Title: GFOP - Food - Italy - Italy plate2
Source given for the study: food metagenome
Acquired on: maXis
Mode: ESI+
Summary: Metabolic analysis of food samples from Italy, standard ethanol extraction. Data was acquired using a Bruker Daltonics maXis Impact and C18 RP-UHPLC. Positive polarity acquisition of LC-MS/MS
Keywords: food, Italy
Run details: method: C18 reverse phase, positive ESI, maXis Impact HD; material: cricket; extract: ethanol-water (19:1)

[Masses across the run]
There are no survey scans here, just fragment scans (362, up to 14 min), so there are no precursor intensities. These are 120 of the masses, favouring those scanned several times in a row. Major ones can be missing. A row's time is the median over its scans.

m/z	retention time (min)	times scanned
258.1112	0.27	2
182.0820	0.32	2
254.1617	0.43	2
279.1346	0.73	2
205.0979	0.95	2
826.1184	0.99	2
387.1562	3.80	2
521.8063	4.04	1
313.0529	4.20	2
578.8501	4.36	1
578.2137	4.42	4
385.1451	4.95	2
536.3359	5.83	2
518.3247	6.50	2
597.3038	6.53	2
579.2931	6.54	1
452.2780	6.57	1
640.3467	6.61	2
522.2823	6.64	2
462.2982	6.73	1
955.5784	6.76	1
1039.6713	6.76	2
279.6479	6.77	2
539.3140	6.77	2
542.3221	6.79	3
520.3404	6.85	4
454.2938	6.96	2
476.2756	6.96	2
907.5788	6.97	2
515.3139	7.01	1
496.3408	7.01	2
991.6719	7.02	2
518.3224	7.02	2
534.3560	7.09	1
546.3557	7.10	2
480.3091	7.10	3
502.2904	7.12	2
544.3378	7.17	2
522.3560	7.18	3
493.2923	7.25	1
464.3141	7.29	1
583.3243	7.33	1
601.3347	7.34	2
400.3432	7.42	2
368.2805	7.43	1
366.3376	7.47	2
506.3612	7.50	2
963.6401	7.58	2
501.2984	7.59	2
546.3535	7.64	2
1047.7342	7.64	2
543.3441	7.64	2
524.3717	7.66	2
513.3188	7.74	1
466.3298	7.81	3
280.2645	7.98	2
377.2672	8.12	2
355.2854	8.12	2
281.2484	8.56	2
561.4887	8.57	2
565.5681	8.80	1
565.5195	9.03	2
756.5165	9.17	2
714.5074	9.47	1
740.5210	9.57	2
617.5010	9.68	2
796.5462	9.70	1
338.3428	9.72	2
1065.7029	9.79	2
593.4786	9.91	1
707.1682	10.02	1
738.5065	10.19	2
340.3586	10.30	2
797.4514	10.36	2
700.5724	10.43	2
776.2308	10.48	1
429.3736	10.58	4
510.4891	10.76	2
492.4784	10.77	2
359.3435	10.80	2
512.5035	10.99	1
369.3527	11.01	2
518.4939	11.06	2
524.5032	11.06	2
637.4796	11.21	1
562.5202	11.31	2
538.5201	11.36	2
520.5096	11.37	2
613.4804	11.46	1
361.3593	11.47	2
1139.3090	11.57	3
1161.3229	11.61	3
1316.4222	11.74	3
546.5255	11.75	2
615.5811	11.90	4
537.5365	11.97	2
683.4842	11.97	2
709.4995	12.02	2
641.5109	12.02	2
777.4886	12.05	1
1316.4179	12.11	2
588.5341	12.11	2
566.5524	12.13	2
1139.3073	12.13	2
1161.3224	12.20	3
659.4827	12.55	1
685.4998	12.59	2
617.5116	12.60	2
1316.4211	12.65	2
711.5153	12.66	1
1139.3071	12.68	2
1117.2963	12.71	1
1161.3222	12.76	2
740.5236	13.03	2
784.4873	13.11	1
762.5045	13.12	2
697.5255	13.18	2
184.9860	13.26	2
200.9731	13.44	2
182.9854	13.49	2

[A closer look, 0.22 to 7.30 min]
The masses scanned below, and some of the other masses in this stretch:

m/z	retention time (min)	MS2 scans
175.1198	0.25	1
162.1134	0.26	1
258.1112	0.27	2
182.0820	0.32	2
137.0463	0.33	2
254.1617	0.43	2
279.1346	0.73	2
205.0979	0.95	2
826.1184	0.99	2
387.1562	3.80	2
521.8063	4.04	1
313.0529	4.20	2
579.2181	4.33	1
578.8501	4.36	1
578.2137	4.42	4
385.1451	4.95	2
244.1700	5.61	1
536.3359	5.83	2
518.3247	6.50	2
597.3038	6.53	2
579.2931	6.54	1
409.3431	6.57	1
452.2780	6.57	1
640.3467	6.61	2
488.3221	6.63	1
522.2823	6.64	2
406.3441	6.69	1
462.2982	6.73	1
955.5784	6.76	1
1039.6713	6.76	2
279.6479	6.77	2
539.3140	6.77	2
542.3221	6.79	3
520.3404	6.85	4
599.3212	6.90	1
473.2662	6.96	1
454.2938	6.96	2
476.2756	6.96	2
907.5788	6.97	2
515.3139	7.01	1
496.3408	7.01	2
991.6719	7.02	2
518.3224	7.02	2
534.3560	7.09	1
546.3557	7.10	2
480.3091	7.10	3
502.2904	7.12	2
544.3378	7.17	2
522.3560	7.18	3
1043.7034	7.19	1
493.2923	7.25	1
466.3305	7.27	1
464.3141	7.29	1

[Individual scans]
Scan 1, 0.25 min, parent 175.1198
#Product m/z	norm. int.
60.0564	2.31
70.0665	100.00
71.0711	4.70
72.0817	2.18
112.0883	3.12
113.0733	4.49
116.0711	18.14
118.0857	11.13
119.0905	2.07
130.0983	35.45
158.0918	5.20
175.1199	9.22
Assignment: Likely Arginine, NC(N)=NCCCC(N)C(=O)O (C6H14N4O2, [M+H]+). Likely class: Carboxylic acids and derivatives.
Chance of each structure for C6H14N4O2 [M+H]+: Arginine, NC(N)=NCCCC(N)C(=O)O 0.84 | something else 0.16
Assigned peaks: m/z 175.1199 C6H15N4O2+ (precursor) | m/z 130.0983 C5H12N3O+ loss of CH3NO | m/z 116.0711 C5H10NO2+ from *CCCC(N)C(=O)O | m/z 70.0665 C4H8N+

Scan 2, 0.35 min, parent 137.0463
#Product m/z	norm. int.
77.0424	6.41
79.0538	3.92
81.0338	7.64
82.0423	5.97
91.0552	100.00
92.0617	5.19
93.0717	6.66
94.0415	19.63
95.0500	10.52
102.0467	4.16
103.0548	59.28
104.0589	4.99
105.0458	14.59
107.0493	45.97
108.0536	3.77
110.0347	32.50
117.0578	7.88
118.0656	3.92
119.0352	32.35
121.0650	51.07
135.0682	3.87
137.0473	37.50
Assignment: The ion is C5H5N4O+. Some main peaks are unassigned, so the spectrum may be mixed.

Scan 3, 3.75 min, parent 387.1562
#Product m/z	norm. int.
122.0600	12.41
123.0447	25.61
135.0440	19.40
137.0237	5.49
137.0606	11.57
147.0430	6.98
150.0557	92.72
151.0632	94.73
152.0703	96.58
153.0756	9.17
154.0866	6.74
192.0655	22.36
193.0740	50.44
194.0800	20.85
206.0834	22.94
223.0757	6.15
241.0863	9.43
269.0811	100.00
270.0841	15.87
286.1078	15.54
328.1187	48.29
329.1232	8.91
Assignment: Tentatively N-Acetyldopamine dimer-3, CC(=O)NCCc1ccc2c(c1)OC(NC(C)=O)C(c1ccc(O)c(O)c1)O2 or a related isomer (C20H22N2O6, [M+H]+).
Chance of each structure for C20H22N2O6 [M+H]+: N-Acetyldopamine dimer-3, CC(=O)NCCc1ccc2c(c1)OC(NC(C)=O)C(c1ccc(O)c(O)c1)O2 0.38 | N-Acetyldopamine dimer-1, CC(=O)NCCc1ccc2c(c1)OC(c1ccc(O)c(O)c1)C(NC(C)=O)O2 0.35 | something else 0.27
Assigned peaks: m/z 328.1187 C18H18NO5+ loss of C2H5NO | m/z 286.1078 C16H16NO4+ | m/z 269.0811 C16H13O4+ | m/z 241.0863 C15H13O3+ | m/z 223.0757 C15H11O2+ | m/z 206.0834 C11H12NO3+ | m/z 193.0740 C10H11NO3+• | m/z 192.0655 C10H10NO3+ | m/z 154.0866 C8H12NO2+ | m/z 151.0632 C8H9NO2+• | m/z 150.0557 C8H8NO2+ | m/z 137.0606 C8H9O2+ | m/z 137.0237 C7H5O3+ | m/z 135.0440 C8H7O2+ | m/z 123.0447 C7H7O2+ | m/z 122.0600 C7H8NO+

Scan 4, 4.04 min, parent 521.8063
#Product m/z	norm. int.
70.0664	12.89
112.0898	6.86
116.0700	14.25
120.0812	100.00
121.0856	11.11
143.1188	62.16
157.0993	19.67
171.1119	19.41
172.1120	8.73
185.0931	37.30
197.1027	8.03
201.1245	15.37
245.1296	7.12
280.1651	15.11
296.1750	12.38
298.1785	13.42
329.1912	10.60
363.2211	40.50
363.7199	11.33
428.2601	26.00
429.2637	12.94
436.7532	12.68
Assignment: Small ions: 120.0812 C8H10N+, 70.0664 C4H8N+.

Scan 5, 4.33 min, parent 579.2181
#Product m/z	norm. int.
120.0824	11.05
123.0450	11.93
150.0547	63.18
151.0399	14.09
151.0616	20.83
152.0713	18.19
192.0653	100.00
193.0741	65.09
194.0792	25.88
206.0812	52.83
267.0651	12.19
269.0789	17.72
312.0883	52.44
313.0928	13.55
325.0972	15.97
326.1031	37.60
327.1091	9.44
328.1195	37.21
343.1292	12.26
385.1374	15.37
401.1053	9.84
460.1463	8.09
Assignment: Best ion formula, uncertain: C30H32N3O9+. The selected precursor is its M+1 isotope peak.

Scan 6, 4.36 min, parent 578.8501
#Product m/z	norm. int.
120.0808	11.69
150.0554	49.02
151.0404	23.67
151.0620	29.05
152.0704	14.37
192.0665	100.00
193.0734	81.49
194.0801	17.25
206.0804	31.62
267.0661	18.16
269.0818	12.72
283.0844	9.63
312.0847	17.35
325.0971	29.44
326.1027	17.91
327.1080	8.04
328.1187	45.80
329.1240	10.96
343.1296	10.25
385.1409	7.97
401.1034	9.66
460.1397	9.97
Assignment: Small ions: 120.0808 C8H10N+.

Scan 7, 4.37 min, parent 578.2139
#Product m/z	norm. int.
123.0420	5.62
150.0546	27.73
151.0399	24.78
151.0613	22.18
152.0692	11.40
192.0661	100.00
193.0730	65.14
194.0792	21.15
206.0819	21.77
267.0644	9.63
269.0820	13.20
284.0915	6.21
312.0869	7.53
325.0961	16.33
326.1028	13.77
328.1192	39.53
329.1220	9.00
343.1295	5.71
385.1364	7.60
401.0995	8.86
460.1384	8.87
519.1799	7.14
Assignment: Tentatively CC(=O)NCCc1ccc2c(c1)OC(c1ccc3c(c1)OC(NC(C)=O)C(c1ccc(O)c(O)c1)O3)C(NC(C)=O)O2 or a related isomer (C30H31N3O9, [M+H]+). Likely class: Benzodioxanes.
Chance of each structure for C30H31N3O9 [M+H]+: CC(=O)NCCc1ccc2c(c1)OC(NC(C)=O)C(c1ccc3c(c1)OC(NC(C)=O)C(c1ccc(O)c(O)c1)O3)O2 0.11 | CC(=O)NCCc1ccc2c(c1)OC(c1ccc3c(c1)OC(NC(C)=O)C(c1ccc(O)c(O)c1)O3)C(NC(C)=O)O2 0.11 | CC(=O)NCCc1ccc2c(c1)OC(c1ccc3c(c1)OC(c1ccc(O)c(O)c1)C(NC(C)=O)O3)C(NC(C)=O)O2 0.11 | CC(=O)NCCc1ccc2c(c1)OC(NC(C)=O)C(c1ccc3c(c1)OC(c1ccc(O)c(O)c1)C(NC(C)=O)O3)O2 0.10 | something else 0.57
Assigned peaks: m/z 519.1799 C28H27N2O8+ loss of C2H5NO | m/z 460.1384 C21H22N3O9+ | m/z 401.0995 C19H17N2O8+ | m/z 385.1364 C27H17N2O+ | m/z 343.1295 C18H19N2O5+ | m/z 328.1192 C18H18NO5+ | m/z 326.1028 C18H16NO5+ | m/z 325.0961 C18H15NO5+• | m/z 312.0869 C17H14NO5+ | m/z 284.0915 C16H14NO4+ | m/z 269.0820 C16H13O4+ | m/z 206.0819 C11H12NO3+ | m/z 192.0661 C10H10NO3+ | m/z 151.0613 C5H11O5+ | m/z 151.0399 C8H7O3+

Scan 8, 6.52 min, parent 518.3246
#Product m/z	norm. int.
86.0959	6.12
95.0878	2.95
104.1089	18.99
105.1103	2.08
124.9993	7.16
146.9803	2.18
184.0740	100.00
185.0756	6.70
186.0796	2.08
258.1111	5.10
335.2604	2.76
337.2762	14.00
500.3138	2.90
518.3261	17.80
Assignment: Likely formula C26H48NO7P ([M+H]+, ion C26H49NO7P+). Likely class: Glycerophospholipids.
Assigned peaks: m/z 518.3261 C26H49NO7P+ (precursor) | m/z 337.2762 C21H37O3+ | m/z 258.1111 C8H21NO6P+ | m/z 184.0740 C5H15NO4P+ | m/z 86.0959 C5H12N+

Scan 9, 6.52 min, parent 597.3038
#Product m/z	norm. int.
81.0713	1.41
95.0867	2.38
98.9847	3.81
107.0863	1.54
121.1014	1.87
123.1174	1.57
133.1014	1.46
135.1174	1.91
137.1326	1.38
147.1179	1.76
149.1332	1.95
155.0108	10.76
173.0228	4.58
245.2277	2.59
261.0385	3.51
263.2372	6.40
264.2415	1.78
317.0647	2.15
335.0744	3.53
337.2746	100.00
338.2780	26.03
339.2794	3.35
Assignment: A weak lead: LPI 18:2, C27H49O12P, [M+H]+.
Assigned peaks: m/z 337.2746 C21H37O3+ | m/z 263.2372 C18H31O+ | m/z 173.0228 C3H10O6P+ | m/z 155.0108 C3H8O5P+

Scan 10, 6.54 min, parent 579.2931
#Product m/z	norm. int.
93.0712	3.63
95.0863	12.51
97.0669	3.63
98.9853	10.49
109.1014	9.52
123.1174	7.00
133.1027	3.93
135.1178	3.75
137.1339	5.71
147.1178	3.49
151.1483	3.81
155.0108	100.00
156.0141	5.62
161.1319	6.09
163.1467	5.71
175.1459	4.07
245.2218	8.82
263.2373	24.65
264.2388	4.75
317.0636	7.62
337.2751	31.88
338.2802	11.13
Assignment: Comes out with scan 9, and together they fit one molecule, C27H49O12P, as [M+H]+ there and [M+H-H2O]+ here. So this ion is probably C27H48O11P+.
Assigned peaks: m/z 337.2751 C21H37O3+ | m/z 317.0636 C9H18O10P+ | m/z 263.2373 C18H31O+ | m/z 155.0108 C3H8O5P+ | m/z 137.1339 C10H17+ | m/z 123.1174 C9H15+ | m/z 109.1014 C8H13+ | m/z 98.9853 H4O4P+ | m/z 95.0863 C7H11+

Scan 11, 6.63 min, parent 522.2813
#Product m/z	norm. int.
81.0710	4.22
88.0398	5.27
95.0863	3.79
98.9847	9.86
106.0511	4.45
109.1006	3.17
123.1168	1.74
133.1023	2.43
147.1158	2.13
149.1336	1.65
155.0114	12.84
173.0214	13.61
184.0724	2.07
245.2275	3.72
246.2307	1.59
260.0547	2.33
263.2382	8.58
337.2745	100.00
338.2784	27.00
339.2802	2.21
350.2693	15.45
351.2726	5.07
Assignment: Probably LPS 18:2, C24H44NO9P, as [M+H]+.
Assigned peaks: m/z 350.2693 C21H36NO3+ | m/z 337.2745 C21H37O3+ | m/z 263.2382 C18H31O+ | m/z 173.0214 C3H10O6P+ | m/z 155.0114 C3H8O5P+ | m/z 106.0511 C3H8NO3+ | m/z 98.9847 H4O4P+ | m/z 88.0398 C3H6NO2+ | m/z 81.0710 C6H9+

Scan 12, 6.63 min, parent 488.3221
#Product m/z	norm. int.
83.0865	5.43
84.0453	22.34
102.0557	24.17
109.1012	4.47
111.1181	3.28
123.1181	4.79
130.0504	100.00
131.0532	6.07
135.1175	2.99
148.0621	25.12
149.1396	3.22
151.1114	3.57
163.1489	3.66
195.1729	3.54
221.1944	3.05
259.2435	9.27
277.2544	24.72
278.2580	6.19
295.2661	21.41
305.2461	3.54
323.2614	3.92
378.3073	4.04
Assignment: Best ion formula, uncertain: C25H46NO8+.
Assigned peaks: m/z 295.2661 C19H35O2+ | m/z 277.2544 C19H33O+ | m/z 259.2435 C19H31+ | m/z 148.0621 C5H10NO4+ | m/z 130.0504 C5H8NO3+ | m/z 123.1181 C9H15+ | m/z 109.1012 C8H13+ | m/z 102.0557 C4H8NO2+ | m/z 84.0453 C4H6NO+ | m/z 83.0865 C6H11+

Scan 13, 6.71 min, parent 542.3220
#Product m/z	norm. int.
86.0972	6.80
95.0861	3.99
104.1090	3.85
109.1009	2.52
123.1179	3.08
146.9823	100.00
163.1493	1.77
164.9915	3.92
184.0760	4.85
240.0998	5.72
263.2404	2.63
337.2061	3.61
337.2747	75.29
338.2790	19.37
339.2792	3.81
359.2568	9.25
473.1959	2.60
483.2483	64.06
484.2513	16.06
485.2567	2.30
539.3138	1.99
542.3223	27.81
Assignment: Likely formula C26H50NO7P ([M+Na]+, ion C26H50NNaO7P+). Likely class: Glycerophospholipids.
Assigned peaks: m/z 542.3223 C26H50NNaO7P+ (precursor) | m/z 483.2483 C23H41NaO7P+ loss of C3H9N | m/z 359.2568 C21H36NaO3+ | m/z 184.0760 C12H10NO+ | m/z 146.9823 C2H5NaO4P+ | m/z 86.0972 C5H12N+

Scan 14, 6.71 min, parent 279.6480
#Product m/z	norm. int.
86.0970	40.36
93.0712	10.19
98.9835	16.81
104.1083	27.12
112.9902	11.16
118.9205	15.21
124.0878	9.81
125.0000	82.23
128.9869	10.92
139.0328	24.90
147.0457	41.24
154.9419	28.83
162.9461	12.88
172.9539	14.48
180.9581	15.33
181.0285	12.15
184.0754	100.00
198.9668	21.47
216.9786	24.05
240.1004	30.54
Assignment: Not annotated.

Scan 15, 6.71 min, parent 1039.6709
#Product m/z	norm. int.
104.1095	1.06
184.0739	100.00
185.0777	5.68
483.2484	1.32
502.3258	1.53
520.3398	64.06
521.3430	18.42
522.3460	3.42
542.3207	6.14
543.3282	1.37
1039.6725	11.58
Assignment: Comes out with scan 13, and the two masses fit one molecule, C26H50NO7P, as [M+Na]+ there and [2M+H]+ here. So this ion is probably C52H101N2O14P2+.
Assigned peaks: m/z 1039.6725 C52H101N2O14P2+ (precursor) | m/z 184.0739 C5H15NO4P+

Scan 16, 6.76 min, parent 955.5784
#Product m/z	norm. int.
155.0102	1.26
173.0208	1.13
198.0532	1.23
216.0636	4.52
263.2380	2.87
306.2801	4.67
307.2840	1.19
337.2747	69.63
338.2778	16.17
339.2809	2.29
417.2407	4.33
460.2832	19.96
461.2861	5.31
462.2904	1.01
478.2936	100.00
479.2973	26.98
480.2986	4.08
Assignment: Best ion formula, uncertain: C46H89N2O14P2+. Likely class: Glycerophospholipids.
Assigned peaks: m/z 478.2936 C23H45NO7P+ | m/z 460.2832 C23H43NO6P+ | m/z 337.2747 C21H37O3+ | m/z 306.2801 C20H36NO+ | m/z 216.0636 C5H15NO6P+

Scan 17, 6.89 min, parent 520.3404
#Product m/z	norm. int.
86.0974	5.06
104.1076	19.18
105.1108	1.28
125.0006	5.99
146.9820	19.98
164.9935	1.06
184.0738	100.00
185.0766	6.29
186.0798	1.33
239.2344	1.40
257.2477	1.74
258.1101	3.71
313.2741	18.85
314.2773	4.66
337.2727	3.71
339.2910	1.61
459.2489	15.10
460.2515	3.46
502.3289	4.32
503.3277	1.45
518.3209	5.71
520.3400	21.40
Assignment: Appears at about the same time as scan 13, and together they fit one molecule, C26H50NO7P, as [M+Na]+ there and [M+H]+ here. A weak lead: LPC 18:2, C26H50NO7P, [M+H]+.
Assigned peaks: m/z 520.3400 C26H51NO7P+ (precursor) | m/z 502.3289 C26H49NO6P+ loss of H2O | m/z 313.2741 C19H37O3+ | m/z 184.0738 C5H15NO4P+ | m/z 125.0006 C2H6O4P+ | m/z 104.1076 C5H14NO+ | m/z 86.0974 C5H12N+

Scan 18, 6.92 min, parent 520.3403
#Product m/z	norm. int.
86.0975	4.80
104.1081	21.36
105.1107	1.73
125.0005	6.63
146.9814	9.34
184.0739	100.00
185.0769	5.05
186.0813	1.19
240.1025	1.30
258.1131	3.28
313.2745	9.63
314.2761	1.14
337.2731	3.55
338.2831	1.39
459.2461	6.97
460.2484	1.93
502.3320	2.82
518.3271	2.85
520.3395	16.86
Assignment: This mass peaks at the same time as that of scan 13, and the two masses fit one molecule, C26H50NO7P, as [M+Na]+ there and [M+H]+ here. A weak lead: LPC 18:2, C26H50NO7P, [M+H]+.
Assigned peaks: m/z 520.3395 C26H51NO7P+ (precursor) | m/z 313.2745 C19H37O3+ | m/z 184.0739 C5H15NO4P+ | m/z 125.0005 C2H6O4P+ | m/z 104.1081 C5H14NO+ | m/z 86.0975 C5H12N+

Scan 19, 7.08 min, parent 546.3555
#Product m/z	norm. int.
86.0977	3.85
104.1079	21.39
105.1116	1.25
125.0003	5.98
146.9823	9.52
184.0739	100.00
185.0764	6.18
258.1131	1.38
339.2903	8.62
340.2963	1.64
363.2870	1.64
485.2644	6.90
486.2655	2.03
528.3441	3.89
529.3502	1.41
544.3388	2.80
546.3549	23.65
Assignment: Probably LPC 20:3, C28H52NO7P, as [M+H]+.
Assigned peaks: m/z 546.3549 C28H53NO7P+ (precursor) | m/z 339.2903 C21H39O3+ | m/z 184.0739 C5H15NO4P+ | m/z 125.0003 C2H6O4P+ | m/z 104.1079 C5H14NO+

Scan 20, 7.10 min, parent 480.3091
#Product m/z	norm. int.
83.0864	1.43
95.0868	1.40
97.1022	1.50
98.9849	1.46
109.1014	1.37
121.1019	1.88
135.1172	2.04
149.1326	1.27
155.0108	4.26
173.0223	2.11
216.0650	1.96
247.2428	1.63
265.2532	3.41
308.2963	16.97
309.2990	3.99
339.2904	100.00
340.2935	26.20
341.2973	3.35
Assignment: Lipid: LPE 18:1 (C23H46NO7P, [M+H]+).
Assigned peaks: m/z 339.2904 C21H39O3+ | m/z 308.2963 C20H38NO+ | m/z 155.0108 C3H8O5P+

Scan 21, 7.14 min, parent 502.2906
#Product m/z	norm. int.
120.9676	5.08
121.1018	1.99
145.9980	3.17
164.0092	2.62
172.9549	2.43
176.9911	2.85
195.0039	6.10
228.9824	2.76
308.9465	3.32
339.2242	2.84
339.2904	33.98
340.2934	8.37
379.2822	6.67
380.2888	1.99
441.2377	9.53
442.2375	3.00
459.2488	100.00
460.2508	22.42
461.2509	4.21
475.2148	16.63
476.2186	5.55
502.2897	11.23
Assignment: Elutes with scan 20, and the two masses fit one molecule, C23H46NO7P, as [M+H]+ there and [M+Na]+ here. Lipid LPE 18:1 (C23H46NO7P, [M+Na]+), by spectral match.
Assigned peaks: m/z 502.2897 C23H46NNaO7P+ (precursor) | m/z 459.2488 C21H41NaO7P+ loss of C2H5N | m/z 442.2375 C20H38NNaO6P+ loss of C3H8O | m/z 441.2377 C21H39NaO6P+ loss of C2H7NO | m/z 379.2822 C21H40NaO4+ | m/z 195.0039 C3H9NaO6P+ | m/z 164.0092 C2H8NNaO4P+ | m/z 145.9980 C2H6NNaO3P+ | m/z 121.1018 C9H13+

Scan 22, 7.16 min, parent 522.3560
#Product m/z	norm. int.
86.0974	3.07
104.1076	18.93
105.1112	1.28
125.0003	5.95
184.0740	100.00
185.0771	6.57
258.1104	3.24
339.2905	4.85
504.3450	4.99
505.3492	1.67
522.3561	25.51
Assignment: lysophosphatidylcholine; LPC 18:1; C26H52NO7P; [M+H]+.
Assigned peaks: m/z 522.3561 C26H53NO7P+ (precursor) | m/z 504.3450 C26H51NO6P+ loss of H2O | m/z 339.2905 C21H39O3+ | m/z 184.0740 C5H15NO4P+ | m/z 125.0003 C2H6O4P+ | m/z 104.1076 C5H14NO+

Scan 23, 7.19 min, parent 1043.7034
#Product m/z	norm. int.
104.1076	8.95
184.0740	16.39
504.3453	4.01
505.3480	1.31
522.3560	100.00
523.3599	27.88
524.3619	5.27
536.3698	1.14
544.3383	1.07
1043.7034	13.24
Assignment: Elutes with scan 22, and together they fit one molecule, C26H52NO7P, as [M+H]+ there and [2M+H]+ here. That would make the ion C52H105N2O14P2+.

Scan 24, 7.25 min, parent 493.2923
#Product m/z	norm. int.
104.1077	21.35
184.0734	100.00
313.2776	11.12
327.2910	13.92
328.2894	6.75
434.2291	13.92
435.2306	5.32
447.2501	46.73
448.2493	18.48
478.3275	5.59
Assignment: Mass differences fit C2H6O to 447.2501. Small ions: 104.1077 C5H14NO+. Tentative formulas, best first: C26H41N2O7+ 0.16.

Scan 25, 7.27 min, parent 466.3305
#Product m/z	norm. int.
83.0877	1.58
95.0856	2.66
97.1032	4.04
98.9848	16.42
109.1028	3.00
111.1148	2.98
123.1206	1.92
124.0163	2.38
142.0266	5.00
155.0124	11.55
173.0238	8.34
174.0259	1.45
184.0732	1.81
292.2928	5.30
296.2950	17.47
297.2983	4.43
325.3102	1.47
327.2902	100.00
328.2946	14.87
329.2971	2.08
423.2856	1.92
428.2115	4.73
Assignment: Likely formula C23H48NO6P ([M+H]+, ion C23H49NO6P+). Likely class: Glycerophospholipids.
Assigned peaks: m/z 327.2902 C20H39O3+ | m/z 296.2950 C19H38NO+ | m/z 142.0266 C2H9NO4P+ | m/z 98.9848 H4O4P+

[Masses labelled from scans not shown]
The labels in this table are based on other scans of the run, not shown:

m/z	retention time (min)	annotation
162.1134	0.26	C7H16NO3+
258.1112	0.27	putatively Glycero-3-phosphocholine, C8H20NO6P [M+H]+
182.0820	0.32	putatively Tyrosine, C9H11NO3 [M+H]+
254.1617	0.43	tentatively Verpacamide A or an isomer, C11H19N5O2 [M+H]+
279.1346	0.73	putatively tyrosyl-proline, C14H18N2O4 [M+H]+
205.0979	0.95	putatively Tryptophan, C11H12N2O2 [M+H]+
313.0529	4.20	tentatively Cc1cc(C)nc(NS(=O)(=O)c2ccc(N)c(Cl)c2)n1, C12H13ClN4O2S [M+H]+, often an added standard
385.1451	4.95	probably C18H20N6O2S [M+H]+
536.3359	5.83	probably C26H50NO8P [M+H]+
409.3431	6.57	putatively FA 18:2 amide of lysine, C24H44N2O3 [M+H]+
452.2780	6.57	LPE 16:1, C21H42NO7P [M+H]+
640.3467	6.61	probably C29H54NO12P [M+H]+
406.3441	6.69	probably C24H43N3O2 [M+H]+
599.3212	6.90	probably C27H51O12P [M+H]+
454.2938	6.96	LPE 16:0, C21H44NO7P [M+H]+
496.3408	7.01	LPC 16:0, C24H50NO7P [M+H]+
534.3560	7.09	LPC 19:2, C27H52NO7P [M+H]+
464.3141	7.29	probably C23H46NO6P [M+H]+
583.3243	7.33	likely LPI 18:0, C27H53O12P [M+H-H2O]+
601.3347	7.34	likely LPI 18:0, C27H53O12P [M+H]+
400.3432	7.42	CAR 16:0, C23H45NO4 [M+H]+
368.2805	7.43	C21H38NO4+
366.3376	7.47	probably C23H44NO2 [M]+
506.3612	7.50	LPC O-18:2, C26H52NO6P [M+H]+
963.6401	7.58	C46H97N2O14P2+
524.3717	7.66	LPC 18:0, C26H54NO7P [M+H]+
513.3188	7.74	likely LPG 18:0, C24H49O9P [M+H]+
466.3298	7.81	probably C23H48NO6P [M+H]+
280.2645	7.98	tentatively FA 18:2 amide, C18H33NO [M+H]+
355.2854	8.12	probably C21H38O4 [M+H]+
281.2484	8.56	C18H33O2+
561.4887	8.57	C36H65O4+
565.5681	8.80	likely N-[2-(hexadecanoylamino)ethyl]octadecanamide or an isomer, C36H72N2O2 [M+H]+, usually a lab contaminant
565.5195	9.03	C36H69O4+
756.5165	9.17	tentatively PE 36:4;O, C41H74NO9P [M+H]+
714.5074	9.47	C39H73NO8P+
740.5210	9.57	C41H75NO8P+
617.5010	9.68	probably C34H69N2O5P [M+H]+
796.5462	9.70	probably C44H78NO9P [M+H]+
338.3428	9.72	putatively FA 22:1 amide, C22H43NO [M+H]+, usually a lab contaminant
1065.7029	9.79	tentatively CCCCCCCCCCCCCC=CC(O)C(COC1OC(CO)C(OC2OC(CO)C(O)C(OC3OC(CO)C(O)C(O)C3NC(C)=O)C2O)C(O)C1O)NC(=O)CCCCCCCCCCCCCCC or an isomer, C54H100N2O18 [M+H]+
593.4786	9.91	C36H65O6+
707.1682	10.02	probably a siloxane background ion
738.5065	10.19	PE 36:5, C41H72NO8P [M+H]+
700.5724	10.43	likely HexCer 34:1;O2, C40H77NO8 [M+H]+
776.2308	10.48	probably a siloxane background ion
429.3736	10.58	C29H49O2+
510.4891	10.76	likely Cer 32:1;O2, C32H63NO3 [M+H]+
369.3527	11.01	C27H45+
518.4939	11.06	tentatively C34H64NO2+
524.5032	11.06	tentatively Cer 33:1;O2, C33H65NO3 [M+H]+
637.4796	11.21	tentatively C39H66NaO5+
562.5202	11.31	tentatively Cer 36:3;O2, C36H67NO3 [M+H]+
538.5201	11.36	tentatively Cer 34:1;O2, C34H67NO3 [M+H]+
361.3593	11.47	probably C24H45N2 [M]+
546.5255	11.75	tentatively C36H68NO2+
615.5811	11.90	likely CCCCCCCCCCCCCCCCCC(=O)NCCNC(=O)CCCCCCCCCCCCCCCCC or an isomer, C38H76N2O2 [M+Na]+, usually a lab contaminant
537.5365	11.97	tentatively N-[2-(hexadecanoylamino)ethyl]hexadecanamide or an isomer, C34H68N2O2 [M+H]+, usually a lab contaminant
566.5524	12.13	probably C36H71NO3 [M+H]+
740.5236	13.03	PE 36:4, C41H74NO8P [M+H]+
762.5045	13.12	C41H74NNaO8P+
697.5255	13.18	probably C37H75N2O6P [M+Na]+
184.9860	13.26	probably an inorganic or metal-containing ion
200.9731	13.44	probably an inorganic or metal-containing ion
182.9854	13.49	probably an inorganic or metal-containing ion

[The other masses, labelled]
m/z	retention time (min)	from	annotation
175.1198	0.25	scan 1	likely Arginine, C6H14N4O2 [M+H]+
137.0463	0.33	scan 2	probably C5H5N4O+ (the spectrum may be mixed)
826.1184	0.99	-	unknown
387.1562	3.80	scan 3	tentatively N-Acetyldopamine dimer-3 or an isomer, C20H22N2O6 [M+H]+
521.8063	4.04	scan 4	unknown
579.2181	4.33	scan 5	perhaps an isotope peak of C30H32N3O9+
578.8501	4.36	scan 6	unknown
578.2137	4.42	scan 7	tentatively CC(=O)NCCc1ccc2c(c1)OC(c1ccc3c(c1)OC(NC(C)=O)C(c1ccc(O)c(O)c1)O3)C(NC(C)=O)O2 or an isomer, C30H31N3O9 [M+H]+
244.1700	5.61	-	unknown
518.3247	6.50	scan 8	probably C26H48NO7P [M+H]+
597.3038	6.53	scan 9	tentatively LPI 18:2, C27H49O12P [M+H]+
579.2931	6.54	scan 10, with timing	probably [M+H-H2O]+ of the molecule that gives 597.3038 (tentatively LPI 18:2)
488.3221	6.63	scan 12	tentatively C25H46NO8+
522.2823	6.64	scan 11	likely LPS 18:2, C24H44NO9P [M+H]+
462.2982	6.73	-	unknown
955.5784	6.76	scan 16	tentatively C46H89N2O14P2+
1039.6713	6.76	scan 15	tentatively C52H101N2O14P2+
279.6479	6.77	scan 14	unknown
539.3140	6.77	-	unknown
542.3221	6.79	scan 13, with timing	probably [M+Na]+ of the molecule that gives 520.3404 (tentatively LPC 18:2)
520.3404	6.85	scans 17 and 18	tentatively LPC 18:2, C26H50NO7P [M+H]+
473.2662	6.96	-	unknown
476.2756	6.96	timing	probably [M+Na]+ of the molecule that gives 454.2938 (LPE 16:0)
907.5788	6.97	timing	probably [2M+H]+ of the molecule that gives 454.2938 (LPE 16:0)
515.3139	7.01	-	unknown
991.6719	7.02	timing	probably [2M+H]+ of the molecule that gives 496.3408 (LPC 16:0)
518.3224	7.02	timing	probably [M+Na]+ of the molecule that gives 496.3408 (LPC 16:0)
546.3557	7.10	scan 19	likely LPC 20:3, C28H52NO7P [M+H]+
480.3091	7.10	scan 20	LPE 18:1, C23H46NO7P [M+H]+
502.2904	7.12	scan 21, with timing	probably [M+Na]+ of the molecule that gives 480.3091 (LPE 18:1)
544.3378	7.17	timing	probably [M+Na]+ of the molecule that gives 522.3560 (LPC 18:1)
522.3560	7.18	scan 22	LPC 18:1, C26H52NO7P [M+H]+
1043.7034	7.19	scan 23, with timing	probably [2M+H]+ of the molecule that gives 522.3560 (LPC 18:1)
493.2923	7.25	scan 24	unknown
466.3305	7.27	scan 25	probably C23H48NO6P [M+H]+
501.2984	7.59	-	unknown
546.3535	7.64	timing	probably [M+Na]+ of the molecule that gives 524.3717 (LPC 18:0)
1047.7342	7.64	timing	probably [2M+H]+ of the molecule that gives 524.3717 (LPC 18:0)
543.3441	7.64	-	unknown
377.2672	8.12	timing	probably [M+Na]+ of the molecule that gives 355.2854 (C21H38O4)
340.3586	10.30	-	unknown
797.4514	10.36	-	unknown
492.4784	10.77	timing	probably [M+H-H2O]+ of the molecule that gives 510.4891 (likely Cer 32:1;O2)
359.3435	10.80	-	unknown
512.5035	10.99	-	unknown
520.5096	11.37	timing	probably [M+H-H2O]+ of the molecule that gives 538.5201 (tentatively Cer 34:1;O2)
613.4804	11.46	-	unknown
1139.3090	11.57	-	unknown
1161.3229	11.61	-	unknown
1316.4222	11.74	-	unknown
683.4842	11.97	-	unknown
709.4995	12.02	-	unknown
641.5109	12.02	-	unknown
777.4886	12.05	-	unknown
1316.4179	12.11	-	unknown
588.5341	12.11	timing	probably [M+Na]+ of the molecule that gives 566.5524 (C36H71NO3)
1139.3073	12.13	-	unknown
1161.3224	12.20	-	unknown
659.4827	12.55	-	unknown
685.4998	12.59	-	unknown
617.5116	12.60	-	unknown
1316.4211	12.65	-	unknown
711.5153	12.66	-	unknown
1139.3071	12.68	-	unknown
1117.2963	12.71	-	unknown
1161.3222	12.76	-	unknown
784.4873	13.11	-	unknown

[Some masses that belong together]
- At 6.53 min, 2 masses probably come from one molecule, tentatively LPI 18:2 (C27H49O12P): 597.3038 [M+H]+ and 579.2931 [M+H-H2O]+.
- At 6.85 min, 2 masses probably come from one molecule, tentatively LPC 18:2 (C26H50NO7P): 520.3404 [M+H]+ and 542.3221 [M+Na]+.
- At 6.96 min, 3 masses probably come from one molecule, LPE 16:0 (C21H44NO7P): 454.2938 [M+H]+, 476.2756 [M+Na]+ and 907.5788 [2M+H]+.
- At 7.01 min, 3 masses probably come from one molecule, LPC 16:0 (C24H50NO7P): 496.3408 [M+H]+, 518.3224 [M+Na]+ and 991.6719 [2M+H]+.
- At 7.10 min, 2 masses probably come from one molecule, LPE 18:1 (C23H46NO7P): 480.3091 [M+H]+ and 502.2904 [M+Na]+.
- At 7.18 min, 3 masses probably come from one molecule, LPC 18:1 (C26H52NO7P): 522.3560 [M+H]+, 544.3378 [M+Na]+ and 1043.7034 [2M+H]+.
- At 7.66 min, 3 masses probably come from one molecule, LPC 18:0 (C26H54NO7P): 524.3717 [M+H]+, 546.3535 [M+Na]+ and 1047.7342 [2M+H]+.
- At 8.12 min, 2 masses probably come from one molecule, C21H38O4: 355.2854 [M+H]+ and 377.2672 [M+Na]+.
- At 10.76 min, 2 masses probably come from one molecule, likely Cer 32:1;O2 (C32H63NO3): 510.4891 [M+H]+ and 492.4784 [M+H-H2O]+.
- At 11.36 min, 2 masses probably come from one molecule, tentatively Cer 34:1;O2 (C34H67NO3): 538.5201 [M+H]+ and 520.5096 [M+H-H2O]+.
- At 12.13 min, 2 masses probably come from one molecule, C36H71NO3: 566.5524 [M+H]+ and 588.5341 [M+Na]+.